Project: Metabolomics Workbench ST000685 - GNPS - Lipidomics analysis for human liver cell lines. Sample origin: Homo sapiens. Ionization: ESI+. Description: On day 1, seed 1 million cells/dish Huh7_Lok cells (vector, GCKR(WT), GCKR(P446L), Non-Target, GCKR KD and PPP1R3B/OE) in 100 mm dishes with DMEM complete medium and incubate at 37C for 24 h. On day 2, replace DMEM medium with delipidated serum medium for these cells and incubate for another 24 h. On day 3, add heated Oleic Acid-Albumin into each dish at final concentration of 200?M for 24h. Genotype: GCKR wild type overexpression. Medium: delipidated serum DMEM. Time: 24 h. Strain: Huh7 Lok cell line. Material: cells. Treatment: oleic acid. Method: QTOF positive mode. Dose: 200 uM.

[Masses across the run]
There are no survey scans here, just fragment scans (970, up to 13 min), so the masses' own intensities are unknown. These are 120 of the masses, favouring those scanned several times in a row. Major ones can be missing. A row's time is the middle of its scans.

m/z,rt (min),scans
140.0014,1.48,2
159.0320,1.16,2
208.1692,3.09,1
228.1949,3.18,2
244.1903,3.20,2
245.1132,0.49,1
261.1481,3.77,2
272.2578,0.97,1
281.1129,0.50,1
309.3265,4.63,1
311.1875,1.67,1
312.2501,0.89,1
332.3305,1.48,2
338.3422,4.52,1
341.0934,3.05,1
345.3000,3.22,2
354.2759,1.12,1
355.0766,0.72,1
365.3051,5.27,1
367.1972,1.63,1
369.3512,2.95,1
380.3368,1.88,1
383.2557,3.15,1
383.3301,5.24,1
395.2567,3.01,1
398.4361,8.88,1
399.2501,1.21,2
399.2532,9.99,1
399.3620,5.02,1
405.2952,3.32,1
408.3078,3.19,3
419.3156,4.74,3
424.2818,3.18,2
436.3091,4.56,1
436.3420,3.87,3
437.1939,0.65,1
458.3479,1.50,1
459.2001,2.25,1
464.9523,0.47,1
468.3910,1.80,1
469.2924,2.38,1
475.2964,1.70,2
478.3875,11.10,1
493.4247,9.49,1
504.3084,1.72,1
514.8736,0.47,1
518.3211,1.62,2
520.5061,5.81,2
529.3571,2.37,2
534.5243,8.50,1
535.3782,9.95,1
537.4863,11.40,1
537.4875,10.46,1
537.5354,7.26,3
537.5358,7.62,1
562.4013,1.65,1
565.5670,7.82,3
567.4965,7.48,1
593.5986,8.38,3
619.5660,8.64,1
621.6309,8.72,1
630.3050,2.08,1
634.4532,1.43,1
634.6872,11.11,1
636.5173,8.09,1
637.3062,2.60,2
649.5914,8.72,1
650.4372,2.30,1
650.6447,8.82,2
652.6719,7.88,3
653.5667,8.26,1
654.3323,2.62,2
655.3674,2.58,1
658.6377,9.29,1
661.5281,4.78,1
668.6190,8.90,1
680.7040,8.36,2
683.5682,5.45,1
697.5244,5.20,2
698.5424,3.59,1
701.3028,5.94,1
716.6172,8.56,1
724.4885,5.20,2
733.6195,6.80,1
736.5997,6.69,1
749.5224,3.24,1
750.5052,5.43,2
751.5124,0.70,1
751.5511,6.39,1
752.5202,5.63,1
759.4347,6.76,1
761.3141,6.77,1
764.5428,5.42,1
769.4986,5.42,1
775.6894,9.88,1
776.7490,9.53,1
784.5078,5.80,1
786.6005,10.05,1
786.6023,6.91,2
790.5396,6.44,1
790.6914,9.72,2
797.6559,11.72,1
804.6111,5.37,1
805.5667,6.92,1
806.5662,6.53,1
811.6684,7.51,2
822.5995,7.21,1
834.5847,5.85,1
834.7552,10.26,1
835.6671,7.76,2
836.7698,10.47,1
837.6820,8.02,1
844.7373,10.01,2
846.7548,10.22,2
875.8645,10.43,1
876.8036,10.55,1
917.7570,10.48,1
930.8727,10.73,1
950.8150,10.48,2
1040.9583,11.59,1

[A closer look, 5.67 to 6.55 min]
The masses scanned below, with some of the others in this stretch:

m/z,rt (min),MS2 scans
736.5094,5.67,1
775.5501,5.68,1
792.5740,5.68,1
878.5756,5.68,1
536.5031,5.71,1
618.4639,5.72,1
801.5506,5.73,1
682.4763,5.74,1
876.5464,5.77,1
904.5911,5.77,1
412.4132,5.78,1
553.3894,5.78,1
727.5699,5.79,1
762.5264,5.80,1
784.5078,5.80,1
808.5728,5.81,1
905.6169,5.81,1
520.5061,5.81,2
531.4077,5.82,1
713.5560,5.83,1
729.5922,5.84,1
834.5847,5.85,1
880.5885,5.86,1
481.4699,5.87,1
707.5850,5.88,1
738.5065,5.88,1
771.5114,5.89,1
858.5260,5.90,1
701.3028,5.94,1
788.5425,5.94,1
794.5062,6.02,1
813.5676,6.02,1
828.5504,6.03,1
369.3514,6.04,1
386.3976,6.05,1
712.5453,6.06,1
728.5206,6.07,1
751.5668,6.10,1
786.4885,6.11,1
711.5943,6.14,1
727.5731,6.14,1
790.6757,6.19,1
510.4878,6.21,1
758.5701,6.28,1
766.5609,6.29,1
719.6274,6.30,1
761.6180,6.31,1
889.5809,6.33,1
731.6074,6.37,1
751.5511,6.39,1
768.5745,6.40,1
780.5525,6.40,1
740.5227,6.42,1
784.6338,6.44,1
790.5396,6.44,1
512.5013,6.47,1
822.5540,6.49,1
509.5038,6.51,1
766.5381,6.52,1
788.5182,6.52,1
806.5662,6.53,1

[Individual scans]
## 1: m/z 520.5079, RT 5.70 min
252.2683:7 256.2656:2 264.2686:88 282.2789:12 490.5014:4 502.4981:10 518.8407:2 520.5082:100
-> Level 3: Cer 18:1;O2/16:0 | C34H67NO3 | [M+H-H2O]+.
Peak assignments:
252.2683: C17H34N+
264.2686: C18H34N+
282.2789: C18H36NO+
502.4981: C34H64NO+
520.5082: C34H66NO2+ (precursor)

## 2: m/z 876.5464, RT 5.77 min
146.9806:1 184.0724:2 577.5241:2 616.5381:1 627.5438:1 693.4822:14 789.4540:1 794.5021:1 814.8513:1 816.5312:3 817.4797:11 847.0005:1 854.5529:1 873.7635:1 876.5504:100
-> Ion C50H80NNaO8P+, likely [M+Na]+ of C50H80NO8P; structure open. Class: Glycerophospholipids.
Peak assignments:
146.9806: C2H5NaO4P+
577.5241: C40H67NO+•
817.4797: C47H71NaO8P+
876.5504: C50H80NNaO8P+ (precursor)

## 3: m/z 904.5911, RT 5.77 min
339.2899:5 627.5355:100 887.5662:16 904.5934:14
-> Ion C47H87NO13P+, likely [M+NH4]+ of C47H83O13P; structure open. Class: Glycerophospholipids.
Peak assignments:
339.2899: C21H39O3+
627.5355: C41H71O4+
887.5662: C47H84O13P+
904.5934: C47H87NO13P+ (precursor)

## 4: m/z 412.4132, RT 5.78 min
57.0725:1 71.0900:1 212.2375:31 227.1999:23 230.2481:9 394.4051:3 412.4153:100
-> Ion C26H54NO2+, likely [M+H]+ of C26H53NO2; structure open. Class: Fatty Acyls.
Peak assignments:
212.2375: C14H30N+
227.1999: C14H27O2+
230.2481: C14H32NO+
394.4051: C26H52NO+
412.4153: C26H54NO2+ (precursor)
Ranked candidates for C26H53NO2 [M+H]+:
CCCCCCCCCCCCNCCOC(=O)CCCCCCCCCCC (in silico) 0.14
other 0.86

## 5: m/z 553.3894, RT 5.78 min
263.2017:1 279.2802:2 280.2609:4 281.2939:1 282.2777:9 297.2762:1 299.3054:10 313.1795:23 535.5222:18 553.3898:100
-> Ion formula C30H58NaO5S+; adduct and structure open. This ion alone may not settle the call.

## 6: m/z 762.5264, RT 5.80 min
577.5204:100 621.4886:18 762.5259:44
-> Ion C40H77NO10P+, likely [M+H]+ of C40H76NO10P; structure open. Class: Glycerophospholipids.
Peak assignments:
577.5204: C37H69O4+
621.4886: C37H68NO4P+•
762.5259: C40H77NO10P+ (precursor)

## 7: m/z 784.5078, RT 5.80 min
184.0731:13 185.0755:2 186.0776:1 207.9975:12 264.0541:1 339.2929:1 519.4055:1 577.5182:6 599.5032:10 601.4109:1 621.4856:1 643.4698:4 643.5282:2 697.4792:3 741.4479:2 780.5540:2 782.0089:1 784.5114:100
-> Comes out with scan 6, and the two masses fit one molecule, C40H76NO10P, as [M+H]+ there and [M+Na]+ here. Going by this scan only: [M+H]+ of PS 36:4, C42H74NO10P (rule-based lipid annotation).
Peak assignments:
519.4055: C32H55O5+
577.5182: C37H69O4+
599.5032: C39H67O4+
601.4109: C36H57O7+
643.4698: C36H68O7P+
643.5282: C41H71O5+
697.4792: C39H70O8P+
784.5114: C42H75NO10P+ (precursor)

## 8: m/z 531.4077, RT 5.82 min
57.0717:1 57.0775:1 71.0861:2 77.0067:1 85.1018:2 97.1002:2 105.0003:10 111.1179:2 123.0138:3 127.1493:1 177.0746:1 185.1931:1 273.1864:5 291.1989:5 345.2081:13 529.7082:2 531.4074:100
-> Ion C30H59O5S+, likely [M+H]+ of C30H58O5S; structure open. Class: Carboxylic acids and derivatives.
Peak assignments:
71.0861: C5H11+
85.1018: C6H13+
97.1002: C7H13+
105.0003: C3H5O2S+
177.0746: C7H13O5+
273.1864: C15H29O2S+
291.1989: C15H31O3S+
345.2081: C18H33O4S+
531.4074: C30H59O5S+ (precursor)
Ranked candidates for C30H58O5S [M+H]+:
CCCCCCCCCCCCOC(=O)CCSCCC(=O)OCCCCCCCCCCCCO (in silico) 0.14
Didodecyl 3,3'-sulphinylbispropionate, CCCCCCCCCCCCOC(=O)CC[S+]([O-])CCC(=O)OCCCCCCCCCCCC 0.13
CCCCCCCCCCCCOC(=O)CCSCCC(=O)OCCCCCCC(O)CCCCC 0.08
other 0.65

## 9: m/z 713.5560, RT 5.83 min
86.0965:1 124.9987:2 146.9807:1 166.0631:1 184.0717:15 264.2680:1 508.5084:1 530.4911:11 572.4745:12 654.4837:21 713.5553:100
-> Ion C38H79N2NaO6P+, likely [M+Na]+ of C38H79N2O6P; structure open. Class: Sphingolipids.
Peak assignments:
508.5084: C33H66NO2+
654.4837: C35H70NNaO6P+
713.5553: C38H79N2NaO6P+ (precursor)

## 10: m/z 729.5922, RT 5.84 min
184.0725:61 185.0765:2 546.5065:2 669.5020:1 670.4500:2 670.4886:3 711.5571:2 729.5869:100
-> Fragments are those of a sphingomyelin. Mass fits SM 36:2;O2, C41H81N2O6P, as [M+H]+.
Peak assignments:
184.0725: C5H15NO4P+
729.5869: C41H82N2O6P+ (precursor)

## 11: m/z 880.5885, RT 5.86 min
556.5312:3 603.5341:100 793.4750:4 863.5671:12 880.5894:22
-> phosphatidylinositol; PI 36:2; C45H83O13P; [M+NH4]+.
Peak assignments:
603.5341: C39H71O4+
863.5671: C45H84O13P+
880.5894: C45H87NO13P+ (precursor)

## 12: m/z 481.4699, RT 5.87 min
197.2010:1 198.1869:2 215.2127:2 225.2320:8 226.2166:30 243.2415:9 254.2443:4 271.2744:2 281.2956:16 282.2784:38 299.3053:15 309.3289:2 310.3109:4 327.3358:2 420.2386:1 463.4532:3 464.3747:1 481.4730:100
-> Ion C30H61N2O2+, likely [M+H]+ of C30H60N2O2; structure open.
Peak assignments:
215.2127: C12H27N2O+
225.2320: C14H29N2+
226.2166: C14H28NO+
243.2415: C14H31N2O+
271.2744: C16H35N2O+
281.2956: C18H37N2+
282.2784: C18H36NO+
299.3053: C18H39N2O+
310.3109: C20H40NO+
327.3358: C20H43N2O+
481.4730: C30H61N2O2+ (precursor)
Ranked candidates for C30H60N2O2 [M+H]+:
CCCCCCCCCCCCCCCC(=O)NCCNC(=O)CCCCCCCCCCC (in silico) 0.18
other 0.82

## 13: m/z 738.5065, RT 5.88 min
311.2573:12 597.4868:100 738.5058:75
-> Ion formula C41H73NO8P+; adduct and structure open. Class: Glycerophospholipids.
Peak assignments:
311.2573: C19H35O3+
597.4868: C39H65O4+
738.5058: C41H73NO8P+ (precursor)

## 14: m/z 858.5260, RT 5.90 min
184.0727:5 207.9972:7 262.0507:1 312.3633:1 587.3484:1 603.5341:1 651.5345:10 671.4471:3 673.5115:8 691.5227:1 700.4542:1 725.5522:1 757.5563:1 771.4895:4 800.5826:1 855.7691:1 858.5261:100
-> Ion C46H78NNaO10P+, likely [M+Na]+ of C46H78NO10P; structure open. Class: Glycerophospholipids.
Peak assignments:
207.9972: C3H8NNaO6P+
312.3633: C21H46N+
771.4895: C43H73NaO8P+
858.5261: C46H78NNaO10P+ (precursor)

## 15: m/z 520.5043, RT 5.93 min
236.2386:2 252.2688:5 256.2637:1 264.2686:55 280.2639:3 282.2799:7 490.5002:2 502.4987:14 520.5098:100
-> Ion C34H66NO2+, likely [M+H-H2O]+ of C34H67NO3; structure open. Class: Sphingolipids.
Peak assignments:
252.2688: C17H34N+
264.2686: C18H34N+
280.2639: C18H34NO+
282.2799: C18H36NO+
502.4987: C34H64NO+
520.5098: C34H66NO2+ (precursor)

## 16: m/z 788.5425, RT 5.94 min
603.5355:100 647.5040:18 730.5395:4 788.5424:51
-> PS 36:2, C42H78NO10P, [M+H]+; phosphatidylserine by its class-specific fragments.
Peak assignments:
603.5355: C39H71O4+
730.5395: C40H77NO8P+
788.5424: C42H79NO10P+ (precursor)

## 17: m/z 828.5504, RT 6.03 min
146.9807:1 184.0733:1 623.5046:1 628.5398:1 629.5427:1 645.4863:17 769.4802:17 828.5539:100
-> Ion C46H80NNaO8P+, likely [M+Na]+ of C46H80NO8P; structure open. Class: Glycerophospholipids.
Peak assignments:
146.9807: C2H5NaO4P+
623.5046: C41H67O4+
769.4802: C43H71NaO8P+
828.5539: C46H80NNaO8P+ (precursor)

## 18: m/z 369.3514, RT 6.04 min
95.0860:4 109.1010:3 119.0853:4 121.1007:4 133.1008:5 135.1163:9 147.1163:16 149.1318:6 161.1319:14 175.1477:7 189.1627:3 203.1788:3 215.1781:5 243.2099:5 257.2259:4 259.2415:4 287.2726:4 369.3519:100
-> Ion formula C27H45+; adduct and structure open. Class: Steroids and steroid derivatives.
Peak assignments:
95.0860: C7H11+
109.1010: C8H13+
119.0853: C9H11+
121.1007: C9H13+
133.1008: C10H13+
135.1163: C10H15+
147.1163: C11H15+
149.1318: C11H17+
161.1319: C12H17+
175.1477: C13H19+
189.1627: C14H21+
203.1788: C15H23+
215.1781: C16H23+
243.2099: C18H27+
257.2259: C19H29+
259.2415: C19H31+
287.2726: C21H35+
369.3519: C27H45+ (precursor)

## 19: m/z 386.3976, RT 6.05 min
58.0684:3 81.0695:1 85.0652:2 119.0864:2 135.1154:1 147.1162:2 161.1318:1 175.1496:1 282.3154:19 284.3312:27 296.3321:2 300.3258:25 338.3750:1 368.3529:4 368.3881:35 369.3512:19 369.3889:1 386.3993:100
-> Ion formula C24H52NO2+; adduct and structure open.
Peak assignments:
85.0652: C5H9O+
282.3154: C19H40N+
284.3312: C19H42N+
296.3321: C20H42N+
300.3258: C19H42NO+
368.3881: C24H50NO+
386.3993: C24H52NO2+ (precursor)

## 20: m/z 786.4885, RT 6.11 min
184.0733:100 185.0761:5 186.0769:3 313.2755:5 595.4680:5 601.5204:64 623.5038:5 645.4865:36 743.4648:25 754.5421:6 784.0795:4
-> Tentatively the lipid PS 35:4;O (C41H72NO11P, [M+H]+).
Peak assignments:
184.0733: C5H15NO4P+
601.5204: C39H69O4+
645.4865: C36H70O7P+

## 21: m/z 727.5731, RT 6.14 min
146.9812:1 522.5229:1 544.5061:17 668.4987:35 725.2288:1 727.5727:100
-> Ion C39H81N2NaO6P+, likely [M+Na]+ of C39H81N2O6P; structure open. Class: Sphingolipids.
Peak assignments:
146.9812: C2H5NaO4P+
522.5229: C34H68NO2+
668.4987: C36H72NNaO6P+
727.5727: C39H81N2NaO6P+ (precursor)

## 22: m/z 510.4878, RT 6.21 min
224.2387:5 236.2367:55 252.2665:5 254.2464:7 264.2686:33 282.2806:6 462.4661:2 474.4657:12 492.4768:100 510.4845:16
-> Cer 32:1;O2, C32H63NO3, [M+H]+; ceramide by its class-specific fragments.
Peak assignments:
236.2367: C16H30N+
254.2464: C16H32NO+
264.2686: C18H34N+
474.4657: C32H60NO+
492.4768: C32H62NO2+
510.4845: C32H64NO3+ (precursor)

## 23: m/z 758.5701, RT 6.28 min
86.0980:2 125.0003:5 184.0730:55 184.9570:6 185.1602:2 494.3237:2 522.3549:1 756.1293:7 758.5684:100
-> Lipid: PC 34:2 (C42H80NO8P, [M+H]+).
Peak assignments:
125.0003: C2H6O4P+
184.0730: C5H15NO4P+
758.5684: C42H81NO8P+ (precursor)

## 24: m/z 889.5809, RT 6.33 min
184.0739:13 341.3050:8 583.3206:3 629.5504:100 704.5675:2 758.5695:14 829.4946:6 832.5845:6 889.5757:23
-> Ion C47H86O13P+, likely [M+H]+ of C47H85O13P; structure open. Class: Glycerophospholipids.
Peak assignments:
341.3050: C21H41O3+
629.5504: C41H73O4+
889.5757: C47H86O13P+ (precursor)

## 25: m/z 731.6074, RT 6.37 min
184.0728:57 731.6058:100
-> sphingomyelin; SM 36:1;O2; C41H83N2O6P; [M+H]+.
Peak assignments:
184.0728: C5H15NO4P+
731.6058: C41H84N2O6P+ (precursor)

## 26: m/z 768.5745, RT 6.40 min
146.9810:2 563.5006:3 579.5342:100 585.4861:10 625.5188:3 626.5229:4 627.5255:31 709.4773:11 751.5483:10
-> Ion C40H83NO10P+, likely [M+NH4]+ of C40H79O10P; structure open. Class: Glycerophospholipids.
Peak assignments:
579.5342: C37H71O4+
585.4861: C38H65O4+
751.5483: C40H80O10P+

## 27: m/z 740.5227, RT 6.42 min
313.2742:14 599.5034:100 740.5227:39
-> Ion formula C41H75NO8P+; adduct and structure open. Class: Glycerophospholipids.
Peak assignments:
313.2742: C19H37O3+
599.5034: C39H67O4+
740.5227: C41H75NO8P+ (precursor)

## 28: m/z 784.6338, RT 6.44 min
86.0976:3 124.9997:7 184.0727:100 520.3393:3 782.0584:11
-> Tentative composition C44H87N3O6P+. This ion alone may not settle the call.
Peak assignments:
124.9997: C2H6O4P+
184.0727: C5H15NO4P+

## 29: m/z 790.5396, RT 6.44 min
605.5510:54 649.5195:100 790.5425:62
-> phosphatidylethanolamine; PE 40:7; C45H76NO8P; [M+H]+.
Peak assignments:
605.5510: C39H73O4+
649.5195: C43H69O4+
790.5425: C45H77NO8P+ (precursor)

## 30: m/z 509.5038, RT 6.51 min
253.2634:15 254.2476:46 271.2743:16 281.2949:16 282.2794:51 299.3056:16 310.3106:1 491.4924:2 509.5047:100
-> Ion C32H65N2O2+, likely [M+H]+ of C32H64N2O2; structure open. Class: Fatty Acyls.
Peak assignments:
253.2634: C16H33N2+
254.2476: C16H32NO+
271.2743: C16H35N2O+
281.2949: C18H37N2+
282.2794: C18H36NO+
299.3056: C18H39N2O+
509.5047: C32H65N2O2+ (precursor)
Ranked candidates for C32H64N2O2 [M+H]+:
N-[2-(tetradecanoylamino)ethyl]hexadecanamide, CCCCCCCCCCCCCCCC(=O)NCCNC(=O)CCCCCCCCCCCCC 0.50
other 0.50

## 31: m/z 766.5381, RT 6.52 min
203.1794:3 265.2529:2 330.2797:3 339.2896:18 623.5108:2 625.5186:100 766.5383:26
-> Fragments are those of a phosphatidylethanolamine. Mass fits PE 38:5, C43H76NO8P, as [M+H]+.
Peak assignments:
339.2896: C21H39O3+
625.5186: C41H69O4+
766.5383: C43H77NO8P+ (precursor)

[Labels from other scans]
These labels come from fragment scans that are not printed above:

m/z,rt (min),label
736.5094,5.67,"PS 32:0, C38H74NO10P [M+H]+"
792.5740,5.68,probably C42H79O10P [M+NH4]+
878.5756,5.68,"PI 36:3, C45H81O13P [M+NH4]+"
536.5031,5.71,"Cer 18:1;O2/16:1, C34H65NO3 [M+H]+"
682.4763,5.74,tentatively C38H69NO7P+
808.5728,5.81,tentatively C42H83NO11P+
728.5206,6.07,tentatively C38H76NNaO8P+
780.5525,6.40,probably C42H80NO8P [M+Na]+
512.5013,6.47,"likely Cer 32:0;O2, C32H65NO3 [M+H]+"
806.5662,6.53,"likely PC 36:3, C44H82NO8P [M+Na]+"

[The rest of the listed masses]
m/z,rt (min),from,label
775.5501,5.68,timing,probably [M+H]+ of the molecule that gives 792.5740 (C42H79O10P)
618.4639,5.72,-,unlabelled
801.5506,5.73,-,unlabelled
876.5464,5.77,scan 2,probably C50H80NO8P [M+Na]+
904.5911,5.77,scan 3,probably C47H83O13P [M+NH4]+
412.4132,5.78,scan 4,probably C26H53NO2 [M+H]+
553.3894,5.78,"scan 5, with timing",probably [M+Na]+ of the molecule that gives 531.4077 (C30H58O5S)
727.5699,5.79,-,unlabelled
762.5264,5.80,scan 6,probably C40H76NO10P [M+H]+
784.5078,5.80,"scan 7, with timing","PS 36:4, C42H74NO10P [M+H]+, though it may just be [M+Na]+ of the molecule that gives 762.5264 (C40H76NO10P)"
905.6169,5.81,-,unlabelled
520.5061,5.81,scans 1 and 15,"Cer 18:1;O2/16:0, C34H67NO3 [M+H-H2O]+"
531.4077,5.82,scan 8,probably C30H58O5S [M+H]+
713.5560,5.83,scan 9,probably C38H79N2O6P [M+Na]+
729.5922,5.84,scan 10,"SM 36:2;O2, C41H81N2O6P [M+H]+"
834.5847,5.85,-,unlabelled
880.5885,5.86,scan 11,"PI 36:2, C45H83O13P [M+NH4]+"
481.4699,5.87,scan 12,probably C30H60N2O2 [M+H]+
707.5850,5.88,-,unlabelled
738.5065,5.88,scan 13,C41H73NO8P+
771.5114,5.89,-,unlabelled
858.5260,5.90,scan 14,probably C46H78NO10P [M+Na]+
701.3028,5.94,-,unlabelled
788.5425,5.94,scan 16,"PS 36:2, C42H78NO10P [M+H]+"
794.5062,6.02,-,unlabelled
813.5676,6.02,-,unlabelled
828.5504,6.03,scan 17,probably C46H80NO8P [M+Na]+
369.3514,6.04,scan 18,C27H45+
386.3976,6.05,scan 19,C24H52NO2+
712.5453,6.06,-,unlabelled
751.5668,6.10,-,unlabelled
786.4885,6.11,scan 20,"tentatively PS 35:4;O, C41H72NO11P [M+H]+"
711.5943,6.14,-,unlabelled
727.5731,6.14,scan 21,probably C39H81N2O6P [M+Na]+
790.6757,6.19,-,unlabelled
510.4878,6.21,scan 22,"Cer 32:1;O2, C32H63NO3 [M+H]+"
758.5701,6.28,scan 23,"PC 34:2, C42H80NO8P [M+H]+"
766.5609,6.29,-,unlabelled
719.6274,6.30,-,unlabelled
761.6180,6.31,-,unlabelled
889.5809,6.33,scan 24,probably C47H85O13P [M+H]+
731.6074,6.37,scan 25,"SM 36:1;O2, C41H83N2O6P [M+H]+"
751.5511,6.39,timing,probably [M+H]+ of the molecule that gives 768.5745 (C40H79O10P)
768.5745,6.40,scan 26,probably C40H79O10P [M+NH4]+
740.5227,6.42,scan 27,C41H75NO8P+
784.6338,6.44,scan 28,tentatively C44H87N3O6P+
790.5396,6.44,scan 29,"PE 40:7, C45H76NO8P [M+H]+"
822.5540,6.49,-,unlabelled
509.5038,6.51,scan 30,probably C32H64N2O2 [M+H]+
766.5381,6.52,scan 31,"PE 38:5, C43H76NO8P [M+H]+"
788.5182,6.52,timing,probably [M+Na]+ of the molecule that gives 766.5381 (PE 38:5)

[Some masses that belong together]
- At 5.68 min, 2 masses probably come from one molecule, C42H79O10P: 792.5740 [M+NH4]+ and 775.5501 [M+H]+.
- At 5.82 min, 2 masses probably come from one molecule, C30H58O5S: 531.4077 [M+H]+ and 553.3894 [M+Na]+.
- At 6.40 min, 2 masses probably come from one molecule, C40H79O10P: 768.5745 [M+NH4]+ and 751.5511 [M+H]+.
- At 6.52 min, 2 masses probably come from one molecule, PE 38:5 (C43H76NO8P): 766.5381 [M+H]+ and 788.5182 [M+Na]+.